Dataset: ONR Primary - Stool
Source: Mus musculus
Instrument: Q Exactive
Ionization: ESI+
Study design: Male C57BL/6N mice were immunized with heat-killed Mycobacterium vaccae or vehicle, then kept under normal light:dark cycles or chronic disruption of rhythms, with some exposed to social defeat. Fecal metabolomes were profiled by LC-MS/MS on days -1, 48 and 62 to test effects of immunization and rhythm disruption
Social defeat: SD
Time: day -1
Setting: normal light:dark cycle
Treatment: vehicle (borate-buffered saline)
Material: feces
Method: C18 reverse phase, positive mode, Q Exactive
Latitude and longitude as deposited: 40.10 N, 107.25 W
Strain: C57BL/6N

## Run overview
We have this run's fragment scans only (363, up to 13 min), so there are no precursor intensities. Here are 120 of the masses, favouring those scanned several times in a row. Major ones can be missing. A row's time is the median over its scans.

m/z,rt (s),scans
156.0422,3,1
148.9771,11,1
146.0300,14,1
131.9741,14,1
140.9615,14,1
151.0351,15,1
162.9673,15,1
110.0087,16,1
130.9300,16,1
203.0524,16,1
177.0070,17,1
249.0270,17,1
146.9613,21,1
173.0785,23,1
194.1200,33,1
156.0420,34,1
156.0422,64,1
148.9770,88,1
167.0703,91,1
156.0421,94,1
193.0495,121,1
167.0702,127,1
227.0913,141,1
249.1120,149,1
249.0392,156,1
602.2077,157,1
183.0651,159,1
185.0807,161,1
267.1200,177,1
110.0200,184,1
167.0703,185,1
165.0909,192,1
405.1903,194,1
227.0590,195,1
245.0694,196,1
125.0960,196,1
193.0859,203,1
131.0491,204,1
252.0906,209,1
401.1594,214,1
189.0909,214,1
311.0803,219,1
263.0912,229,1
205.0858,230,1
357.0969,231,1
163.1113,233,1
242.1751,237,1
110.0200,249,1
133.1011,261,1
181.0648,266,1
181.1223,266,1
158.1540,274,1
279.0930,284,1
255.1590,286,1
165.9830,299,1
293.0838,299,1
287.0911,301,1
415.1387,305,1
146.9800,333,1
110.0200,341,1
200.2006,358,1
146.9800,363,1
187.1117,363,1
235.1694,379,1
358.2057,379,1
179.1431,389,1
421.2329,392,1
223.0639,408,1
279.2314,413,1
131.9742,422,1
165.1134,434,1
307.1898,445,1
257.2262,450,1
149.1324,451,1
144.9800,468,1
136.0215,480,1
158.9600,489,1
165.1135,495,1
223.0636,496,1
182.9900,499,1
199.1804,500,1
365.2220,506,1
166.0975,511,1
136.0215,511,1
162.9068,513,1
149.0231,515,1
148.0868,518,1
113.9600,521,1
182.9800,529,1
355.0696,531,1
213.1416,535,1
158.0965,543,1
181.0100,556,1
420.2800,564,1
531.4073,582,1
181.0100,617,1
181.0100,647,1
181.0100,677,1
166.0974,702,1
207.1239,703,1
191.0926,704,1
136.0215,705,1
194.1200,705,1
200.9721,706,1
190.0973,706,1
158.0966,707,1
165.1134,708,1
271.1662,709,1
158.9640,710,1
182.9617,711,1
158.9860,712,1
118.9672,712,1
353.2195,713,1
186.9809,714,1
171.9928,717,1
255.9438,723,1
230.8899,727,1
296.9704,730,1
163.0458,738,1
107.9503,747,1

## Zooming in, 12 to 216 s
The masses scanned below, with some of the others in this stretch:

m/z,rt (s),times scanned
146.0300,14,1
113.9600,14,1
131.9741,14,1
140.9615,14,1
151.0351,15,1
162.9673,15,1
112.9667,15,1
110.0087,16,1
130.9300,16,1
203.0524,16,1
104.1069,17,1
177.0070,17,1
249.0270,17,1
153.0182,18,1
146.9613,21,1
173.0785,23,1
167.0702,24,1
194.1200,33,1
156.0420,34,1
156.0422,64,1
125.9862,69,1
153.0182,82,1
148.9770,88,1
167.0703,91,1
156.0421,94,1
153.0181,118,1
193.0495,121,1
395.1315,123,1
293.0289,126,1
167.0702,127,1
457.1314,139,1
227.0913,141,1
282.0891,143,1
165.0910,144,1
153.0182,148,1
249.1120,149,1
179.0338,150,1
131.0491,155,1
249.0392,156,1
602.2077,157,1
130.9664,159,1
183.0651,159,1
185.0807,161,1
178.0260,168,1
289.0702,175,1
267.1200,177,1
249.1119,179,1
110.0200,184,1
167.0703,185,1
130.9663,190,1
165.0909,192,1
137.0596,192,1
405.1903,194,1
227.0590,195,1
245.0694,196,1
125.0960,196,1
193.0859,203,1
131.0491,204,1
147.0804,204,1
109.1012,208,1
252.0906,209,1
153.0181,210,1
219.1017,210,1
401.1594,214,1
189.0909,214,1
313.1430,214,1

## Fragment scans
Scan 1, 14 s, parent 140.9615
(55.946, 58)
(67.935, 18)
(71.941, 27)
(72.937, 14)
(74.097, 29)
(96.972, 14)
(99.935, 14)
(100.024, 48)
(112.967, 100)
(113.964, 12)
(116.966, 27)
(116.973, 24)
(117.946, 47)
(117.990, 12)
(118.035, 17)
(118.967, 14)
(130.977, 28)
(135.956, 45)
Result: Likely inorganic or metal-containing ion.

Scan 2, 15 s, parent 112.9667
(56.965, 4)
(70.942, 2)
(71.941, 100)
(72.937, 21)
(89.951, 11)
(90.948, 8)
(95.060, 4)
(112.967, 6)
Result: Likely inorganic or metal-containing ion.

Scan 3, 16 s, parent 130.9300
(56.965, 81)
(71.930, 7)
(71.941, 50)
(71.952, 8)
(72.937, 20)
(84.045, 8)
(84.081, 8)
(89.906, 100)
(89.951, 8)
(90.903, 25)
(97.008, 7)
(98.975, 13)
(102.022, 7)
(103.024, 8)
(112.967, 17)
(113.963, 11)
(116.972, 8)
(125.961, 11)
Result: Likely inorganic or metal-containing ion.

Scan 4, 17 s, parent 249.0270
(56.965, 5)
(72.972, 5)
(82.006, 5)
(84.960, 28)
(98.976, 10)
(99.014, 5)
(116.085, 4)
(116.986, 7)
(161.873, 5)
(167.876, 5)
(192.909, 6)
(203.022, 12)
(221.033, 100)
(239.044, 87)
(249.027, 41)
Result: Probably not a sample metabolite as such: calcium adduct ion, CaC7H13O7+.

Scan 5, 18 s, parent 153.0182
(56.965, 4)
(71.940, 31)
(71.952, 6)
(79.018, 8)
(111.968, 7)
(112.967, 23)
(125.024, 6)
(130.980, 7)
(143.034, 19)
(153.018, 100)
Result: Tentative composition C7H5O4+. This spectrum alone may not be enough to confirm it.

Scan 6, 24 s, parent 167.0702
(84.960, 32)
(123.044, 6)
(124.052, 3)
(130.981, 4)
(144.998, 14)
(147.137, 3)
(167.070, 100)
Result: Composition C9H11O3+; not identified further. This scan alone may not settle the call.

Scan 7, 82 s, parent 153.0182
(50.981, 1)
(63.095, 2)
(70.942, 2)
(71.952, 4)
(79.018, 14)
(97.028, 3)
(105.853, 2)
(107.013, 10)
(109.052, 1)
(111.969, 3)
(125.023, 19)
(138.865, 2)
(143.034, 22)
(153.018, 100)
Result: Composition C7H5O4+; not identified further.
Peak formulas, by exact mass: 153.018 C7H5O4+ precursor | 125.023 C6H5O3+ (loss of CO) | 97.028 C5H5O2+ (loss of C2O2) | 79.018 C5H3O+ (loss of C2H2O3)

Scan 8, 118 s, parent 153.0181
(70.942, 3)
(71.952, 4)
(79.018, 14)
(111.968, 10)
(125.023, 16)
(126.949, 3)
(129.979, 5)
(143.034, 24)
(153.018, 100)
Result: Composition C7H5O4+; not identified further.

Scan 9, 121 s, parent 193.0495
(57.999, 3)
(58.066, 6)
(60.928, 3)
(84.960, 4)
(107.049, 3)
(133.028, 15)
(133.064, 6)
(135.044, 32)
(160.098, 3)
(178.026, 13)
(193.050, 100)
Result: Composition C10H9O4+; not identified further.
Chance of each structure for C10H8O4 [M+H]+: Isoscopoletin, COc1cc2oc(=O)ccc2cc1O: 6% | COc1ccc2ccc(=O)oc2c1O: 5% | other: 89%
Peak formulas, by exact mass: 193.050 C10H9O4+ precursor | 178.026 C9H6O4+• | 135.044 C8H7O2+ (loss of C2H2O2) | 133.028 C8H5O2+ (loss of C2H4O2) | 107.049 C7H7O+ (loss of C3H2O3)

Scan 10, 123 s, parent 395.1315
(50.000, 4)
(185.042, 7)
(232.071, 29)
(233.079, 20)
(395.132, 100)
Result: Syringin, COc1cc(C=CCO)cc(OC)c1OC1OC(CO)C(O)C(O)C1O or a close isomer (C17H24O9, [M+Na]+). Likely class: Organooxygen compounds.
Peak formulas, by exact mass: 395.132 C17H24NaO9+ precursor | 233.079 C11H14NaO4+ | 232.071 C11H13NaO4+• | 185.042 C6H10NaO5+

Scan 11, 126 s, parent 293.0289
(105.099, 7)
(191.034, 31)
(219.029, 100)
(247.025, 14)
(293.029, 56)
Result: C13H9O8+; most likely C13H8O8 as [M+H]+. No structure assigned.
Chance of each structure for C13H8O8 [M+H]+: Brevifolincarboxylic acid, O=C1CC(C(=O)O)c2c1oc(=O)c1cc(O)c(O)c(O)c21: 46% | 2,3,4,5,6,7-hexahydroxyxanthen-9-one, O=c1c2cc(O)c(O)c(O)c2oc2c(O)c(O)c(O)cc12: 12% | O=C1CC(C(=O)O)c2oc3c(O)c(O)c(O)cc3c(=O)c21: 9% | O=C(O)C1Cc2c(oc(=O)c3cc(O)c(O)c(O)c23)C1=O: 6% | other: 27%
Peak formulas, by exact mass: 293.029 C13H9O8+ precursor | 247.025 C12H7O6+ (loss of CH2O2) | 219.029 C11H7O5+ (loss of C2H2O3) | 191.034 C10H7O4+

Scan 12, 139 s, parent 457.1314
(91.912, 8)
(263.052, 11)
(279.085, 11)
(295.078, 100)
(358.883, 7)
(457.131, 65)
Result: C18H26NaO12+; most likely C18H26O12 as [M+Na]+. No structure assigned. Likely class: Prenol lipids.
Chance of each structure for C18H26O12 [M+Na]+: COC(=O)CC1C(C(=O)OC)=COC(OC2OC(CO)C(O)C(O)C2O)C1=CCO: 40% | other: 60%
Peak formulas, by exact mass: 457.131 C18H26NaO12+ precursor | 295.078 C12H16NaO7+ | 279.085 C12H16NaO6+ | 263.052 C11H12NaO6+

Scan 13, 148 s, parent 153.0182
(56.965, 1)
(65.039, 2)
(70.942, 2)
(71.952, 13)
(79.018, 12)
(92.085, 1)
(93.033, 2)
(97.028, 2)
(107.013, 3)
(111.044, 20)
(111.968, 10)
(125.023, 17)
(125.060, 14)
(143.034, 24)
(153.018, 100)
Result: Composition C7H5O4+; not identified further.

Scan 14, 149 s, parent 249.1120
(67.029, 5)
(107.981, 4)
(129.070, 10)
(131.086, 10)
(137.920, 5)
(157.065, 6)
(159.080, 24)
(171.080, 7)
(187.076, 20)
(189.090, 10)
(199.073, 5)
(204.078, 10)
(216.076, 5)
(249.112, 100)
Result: Composition C14H17O4+; not identified further.
Peak formulas, by exact mass: 249.112 C14H17O4+ precursor | 204.078 C12H12O3+• | 189.090 C12H13O2+ (loss of C2H4O2) | 187.076 C12H11O2+ (loss of C2H6O2) | 171.080 C12H11O+ (loss of C2H6O3) | 159.080 C11H11O+ (loss of C3H6O3) | 157.065 C11H9O+ (loss of C3H8O3) | 131.086 C10H11+ | 129.070 C10H9+

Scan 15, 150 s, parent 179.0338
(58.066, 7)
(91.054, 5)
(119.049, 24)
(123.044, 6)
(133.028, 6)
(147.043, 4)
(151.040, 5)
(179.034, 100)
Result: Composition C9H7O4+; not identified further.
Peak formulas, by exact mass: 179.034 C9H7O4+ precursor | 151.040 C8H7O3+ (loss of CO) | 133.028 C8H5O2+ (loss of CH2O2) | 123.044 C7H7O2+ (loss of C2O2) | 91.054 C7H7+ (loss of C2O4)

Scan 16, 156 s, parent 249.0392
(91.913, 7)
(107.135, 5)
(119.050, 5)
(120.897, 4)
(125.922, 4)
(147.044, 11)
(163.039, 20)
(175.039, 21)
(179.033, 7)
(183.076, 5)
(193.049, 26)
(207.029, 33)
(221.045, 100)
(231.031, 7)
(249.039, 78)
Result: Composition C12H9O6+; not identified further.
Peak formulas, by exact mass: 249.039 C12H9O6+ precursor | 221.045 C11H9O5+ (loss of CO) | 207.029 C10H7O5+ (loss of C2H2O) | 193.049 C10H9O4+ (loss of C2O2) | 179.033 C9H7O4+ (loss of C3H2O2) | 175.039 C10H7O3+ (loss of C2H2O3) | 163.039 C9H7O3+ (loss of C3H2O3) | 147.044 C9H7O2+ | 119.050 C8H7O+

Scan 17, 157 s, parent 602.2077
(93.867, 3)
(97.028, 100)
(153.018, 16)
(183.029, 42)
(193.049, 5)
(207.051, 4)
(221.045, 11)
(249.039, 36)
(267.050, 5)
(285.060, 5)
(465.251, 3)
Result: Level 4: C26H32O15 | [M+NH4]+.
Peak formulas, by exact mass: 285.060 C12H13O8+ | 267.050 C12H11O7+ | 249.039 C12H9O6+ | 221.045 C11H9O5+ | 193.049 C10H9O4+ | 183.029 C8H7O5+ | 153.018 C7H5O4+ | 97.028 C5H5O2+

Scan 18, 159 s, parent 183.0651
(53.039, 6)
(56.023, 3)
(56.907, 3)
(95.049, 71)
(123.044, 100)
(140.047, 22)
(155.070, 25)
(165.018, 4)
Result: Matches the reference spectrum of Syringaldehyde. Formula C9H10O4, ion [M+H]+, structure COc1cc(C=O)cc(OC)c1O. (Benzenoids > Phenols).
Peak formulas, by exact mass: 155.070 C8H11O3+ (loss of CO) | 140.047 C7H8O3+• | 123.044 C7H7O2+ (loss of C2H4O2) | 95.049 C6H7O+ (loss of C3H4O3) | 53.039 C4H5+

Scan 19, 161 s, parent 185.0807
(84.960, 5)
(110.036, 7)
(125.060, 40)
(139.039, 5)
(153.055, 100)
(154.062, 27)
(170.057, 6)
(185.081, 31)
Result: Neutral formula C9H12O4 ([M+H]+); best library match 3,4,5-Trimethoxyphenol, SMILES COc1cc(O)cc(OC)c1OC. (Benzenoids / Phenols).
Peak formulas, by exact mass: 185.081 C9H13O4+ precursor | 154.062 C8H10O3+• | 153.055 C8H9O3+ (loss of CH4O) | 139.039 C7H7O3+ (loss of C2H6O) | 125.060 C7H9O2+ (loss of C2H4O2)

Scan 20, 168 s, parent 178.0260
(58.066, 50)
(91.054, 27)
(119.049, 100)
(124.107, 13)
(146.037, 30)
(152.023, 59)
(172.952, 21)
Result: Small ions: 58.066 C3H8N+. No formula scored well. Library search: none.

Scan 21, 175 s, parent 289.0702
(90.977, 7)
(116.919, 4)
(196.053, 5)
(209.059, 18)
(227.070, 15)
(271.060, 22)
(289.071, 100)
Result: C15H13O6+; most likely C15H12O6 as [M+H]+. No structure assigned.
Chance of each structure for C15H12O6 [M+H]+: 5,5'-Methylenedisalicylic acid, O=C(O)c1cc(Cc2ccc(O)c(C(=O)O)c2)ccc1O: 11% | 2-[(2-carboxy-4-hydroxyphenyl)methyl]-5-hydroxybenzoic acid, O=C(O)c1cc(O)ccc1Cc1ccc(O)cc1C(=O)O: 7% | agnestin A, CC1=Cc2oc3cccc(O)c3c(=O)c2C(C(=O)O)C1O: 4% | other: 78%
Peak formulas, by exact mass: 289.071 C15H13O6+ precursor | 271.060 C15H11O5+ (loss of H2O) | 227.070 C14H11O3+ (loss of CH2O3) | 209.059 C14H9O2+ (loss of CH4O4) | 196.053 C13H8O2+•

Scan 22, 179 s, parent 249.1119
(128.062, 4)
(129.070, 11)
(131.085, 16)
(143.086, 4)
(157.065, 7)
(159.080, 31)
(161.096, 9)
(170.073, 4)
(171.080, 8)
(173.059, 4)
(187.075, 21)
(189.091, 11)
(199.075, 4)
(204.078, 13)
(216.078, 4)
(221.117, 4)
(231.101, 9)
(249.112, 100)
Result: Composition C14H17O4+; not identified further.
Peak formulas, by exact mass: 249.112 C14H17O4+ precursor | 231.101 C14H15O3+ (loss of H2O) | 221.117 C13H17O3+ (loss of CO) | 216.078 C13H12O3+• | 204.078 C12H12O3+• | 199.075 C13H11O2+ | 189.091 C12H13O2+ (loss of C2H4O2) | 187.075 C12H11O2+ (loss of C2H6O2) | 173.059 C11H9O2+ (loss of C3H8O2) | 171.080 C12H11O+ (loss of C2H6O3) | 170.073 C12H10O+• | 161.096 C11H13O+ (loss of C3H4O3) | 159.080 C11H11O+ (loss of C3H6O3) | 157.065 C11H9O+ (loss of C3H8O3) | 143.086 C11H11+ | 131.085 C10H11+ | 129.070 C10H9+ | 128.062 C10H8+•

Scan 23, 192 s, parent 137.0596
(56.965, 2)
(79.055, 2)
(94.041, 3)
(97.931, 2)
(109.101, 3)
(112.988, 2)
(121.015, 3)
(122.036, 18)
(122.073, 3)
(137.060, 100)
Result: C8H9O2+; most likely C8H8O2 as [M+H]+. No structure assigned.
Peak formulas, by exact mass: 137.060 C8H9O2+ precursor | 122.036 C7H6O2+• | 94.041 C6H6O+• | 79.055 C6H7+ (loss of C2H2O2)

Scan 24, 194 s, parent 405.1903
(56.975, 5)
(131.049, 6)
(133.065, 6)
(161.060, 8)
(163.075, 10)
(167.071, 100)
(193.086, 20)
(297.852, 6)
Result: C22H29O7+; most likely C22H28O7 as [M+H]+. No structure assigned.
Peak formulas, by exact mass: 193.086 C11H13O3+ | 167.071 C9H11O3+ | 163.075 C10H11O2+ | 161.060 C10H9O2+ | 133.065 C9H9O+ | 131.049 C9H7O+

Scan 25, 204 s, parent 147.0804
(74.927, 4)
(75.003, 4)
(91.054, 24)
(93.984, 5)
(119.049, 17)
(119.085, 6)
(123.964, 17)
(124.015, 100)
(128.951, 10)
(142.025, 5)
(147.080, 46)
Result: Composition C10H11O+; not identified further.

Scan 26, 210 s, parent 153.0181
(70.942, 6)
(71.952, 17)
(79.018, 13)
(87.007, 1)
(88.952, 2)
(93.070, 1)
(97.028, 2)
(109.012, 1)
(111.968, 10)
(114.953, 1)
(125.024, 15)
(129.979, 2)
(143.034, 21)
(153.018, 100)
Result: Composition C7H5O4+; not identified further.

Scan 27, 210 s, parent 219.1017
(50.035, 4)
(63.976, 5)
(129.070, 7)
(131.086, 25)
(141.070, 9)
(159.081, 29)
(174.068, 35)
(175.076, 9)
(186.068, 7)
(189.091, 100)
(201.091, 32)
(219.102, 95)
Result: Composition C13H15O3+; not identified further.
Peak formulas, by exact mass: 219.102 C13H15O3+ precursor | 201.091 C13H13O2+ (loss of H2O) | 189.091 C12H13O2+ (loss of CH2O) | 175.076 C11H11O2+ (loss of C2H4O) | 174.068 C11H10O2+• | 159.081 C11H11O+ (loss of C2H4O2) | 141.070 C11H9+ (loss of C2H6O3) | 131.086 C10H11+ (loss of C3H4O3) | 129.070 C10H9+ (loss of C3H6O3)

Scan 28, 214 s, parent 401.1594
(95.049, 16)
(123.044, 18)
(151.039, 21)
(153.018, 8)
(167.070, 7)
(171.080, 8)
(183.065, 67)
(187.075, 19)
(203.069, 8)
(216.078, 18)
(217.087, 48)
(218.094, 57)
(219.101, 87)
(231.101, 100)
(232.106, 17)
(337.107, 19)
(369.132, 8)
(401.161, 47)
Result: Composition C22H25O7+; not identified further.
Chance of each structure for C22H26O8 [M+H-H2O]+: COc1cc2c(c(OC)c1O)C1c3c(cc(OC)c(O)c3OC)OCC(C2)C1CO: 7% | syringaresinol, COc1cc(C2OCC3C(c4cc(OC)c(O)c(OC)c4)OCC23)cc(OC)c1O: 5% | other: 88%
Peak formulas, by exact mass: 401.161 C22H25O7+ precursor | 337.107 C20H17O5+ | 231.101 C14H15O3+ | 219.101 C13H15O3+ | 218.094 C13H14O3+• | 217.087 C13H13O3+ | 216.078 C13H12O3+• | 187.075 C12H11O2+ | 183.065 C9H11O4+ | 171.080 C12H11O+ | 167.070 C9H11O3+ | 153.018 C7H5O4+ | 151.039 C8H7O3+ | 123.044 C7H7O2+ | 95.049 C6H7O+

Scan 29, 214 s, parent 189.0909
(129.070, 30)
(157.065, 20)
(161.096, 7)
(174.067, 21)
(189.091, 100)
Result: C12H13O2+; most likely C12H12O2 as [M+H]+. No structure assigned. Likely class: Naphthalenes.
Peak formulas, by exact mass: 189.091 C12H13O2+ precursor | 174.067 C11H10O2+• | 161.096 C11H13O+ (loss of CO) | 157.065 C11H9O+ (loss of CH4O) | 129.070 C10H9+ (loss of C2H4O2)

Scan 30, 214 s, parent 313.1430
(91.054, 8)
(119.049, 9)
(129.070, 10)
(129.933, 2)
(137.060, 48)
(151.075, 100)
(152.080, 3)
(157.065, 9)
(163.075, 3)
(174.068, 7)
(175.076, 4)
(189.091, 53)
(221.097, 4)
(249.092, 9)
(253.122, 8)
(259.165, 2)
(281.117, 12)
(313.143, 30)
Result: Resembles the [M+H-H2O]+ spectrum of 1-(4-hydroxy-3-methoxyphenyl)-6-methoxy-2,3-dimethyl-3,4-dihydro-1H-naphthalene-2,7-diol (COc1cc(C2c3cc(O)c(OC)cc3CC(C)C2(C)O)ccc1O, m/z 327.1591); the precursor differs by -CH2. (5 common, 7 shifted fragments) Ion formula C19H21O4+. The scaffold is a hypothesis.
Peak formulas, by exact mass: 313.143 C19H21O4+ precursor | 281.117 C18H17O3+ (loss of CH4O) | 189.091 C12H13O2+ | 175.076 C11H11O2+ | 157.065 C11H9O+ | 151.075 C9H11O2+ | 137.060 C8H9O2+ | 129.070 C10H9+ | 119.049 C8H7O+ | 91.054 C7H7+

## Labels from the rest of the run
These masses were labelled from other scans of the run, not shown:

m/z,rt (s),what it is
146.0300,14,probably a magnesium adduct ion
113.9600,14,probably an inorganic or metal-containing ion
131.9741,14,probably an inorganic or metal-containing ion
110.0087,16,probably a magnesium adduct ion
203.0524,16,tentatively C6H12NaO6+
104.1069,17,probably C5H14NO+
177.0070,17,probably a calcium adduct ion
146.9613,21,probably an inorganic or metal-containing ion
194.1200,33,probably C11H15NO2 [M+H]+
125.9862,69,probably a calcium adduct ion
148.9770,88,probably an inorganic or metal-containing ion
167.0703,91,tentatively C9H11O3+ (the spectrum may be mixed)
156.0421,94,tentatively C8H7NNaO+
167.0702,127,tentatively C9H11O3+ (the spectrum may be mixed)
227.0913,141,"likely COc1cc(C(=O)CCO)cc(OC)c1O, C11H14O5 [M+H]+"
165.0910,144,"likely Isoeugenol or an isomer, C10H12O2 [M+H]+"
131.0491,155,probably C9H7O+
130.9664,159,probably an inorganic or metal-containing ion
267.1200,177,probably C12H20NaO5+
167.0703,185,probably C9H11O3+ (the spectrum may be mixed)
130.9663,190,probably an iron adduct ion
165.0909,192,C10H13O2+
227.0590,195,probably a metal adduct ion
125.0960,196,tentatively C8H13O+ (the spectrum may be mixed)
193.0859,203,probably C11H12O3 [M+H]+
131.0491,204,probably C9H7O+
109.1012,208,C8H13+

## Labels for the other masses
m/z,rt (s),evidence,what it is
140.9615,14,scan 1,probably an inorganic or metal-containing ion
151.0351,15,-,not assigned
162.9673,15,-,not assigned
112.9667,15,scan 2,probably an inorganic or metal-containing ion
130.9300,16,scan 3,probably an inorganic or metal-containing ion
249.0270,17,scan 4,probably a calcium adduct ion
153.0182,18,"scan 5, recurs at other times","tentatively C7H5O4+ (perhaps background, or a peak's tail)"
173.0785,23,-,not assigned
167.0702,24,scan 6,probably C9H11O3+
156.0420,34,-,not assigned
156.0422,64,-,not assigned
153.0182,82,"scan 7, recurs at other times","C7H5O4+ (perhaps background, or a peak's tail)"
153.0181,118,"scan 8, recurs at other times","probably C7H5O4+ (perhaps background, or a peak's tail)"
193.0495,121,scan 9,C10H9O4+
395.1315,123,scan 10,"Syringin or an isomer, C17H24O9 [M+Na]+"
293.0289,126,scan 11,probably C13H8O8 [M+H]+
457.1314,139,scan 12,probably C18H26O12 [M+Na]+
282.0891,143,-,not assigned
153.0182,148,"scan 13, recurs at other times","probably C7H5O4+ (perhaps background, or a peak's tail)"
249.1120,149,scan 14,C14H17O4+
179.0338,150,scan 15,C9H7O4+
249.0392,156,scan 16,C12H9O6+
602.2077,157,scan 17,probably C26H32O15 [M+NH4]+
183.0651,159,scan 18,"putatively Syringaldehyde, C9H10O4 [M+H]+"
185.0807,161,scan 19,"putatively 3,4,5-Trimethoxyphenol, C9H12O4 [M+H]+"
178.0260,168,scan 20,not assigned
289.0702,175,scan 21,probably C15H12O6 [M+H]+
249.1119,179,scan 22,C14H17O4+
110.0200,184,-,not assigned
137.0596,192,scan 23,probably C8H8O2 [M+H]+
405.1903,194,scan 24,probably C22H28O7 [M+H]+
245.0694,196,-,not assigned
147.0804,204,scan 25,probably C10H11O+
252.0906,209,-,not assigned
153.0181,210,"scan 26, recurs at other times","probably C7H5O4+ (perhaps background, or a peak's tail)"
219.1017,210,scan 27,C13H15O3+
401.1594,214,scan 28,C22H25O7+
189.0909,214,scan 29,probably C12H12O2 [M+H]+
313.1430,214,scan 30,C19H21O4+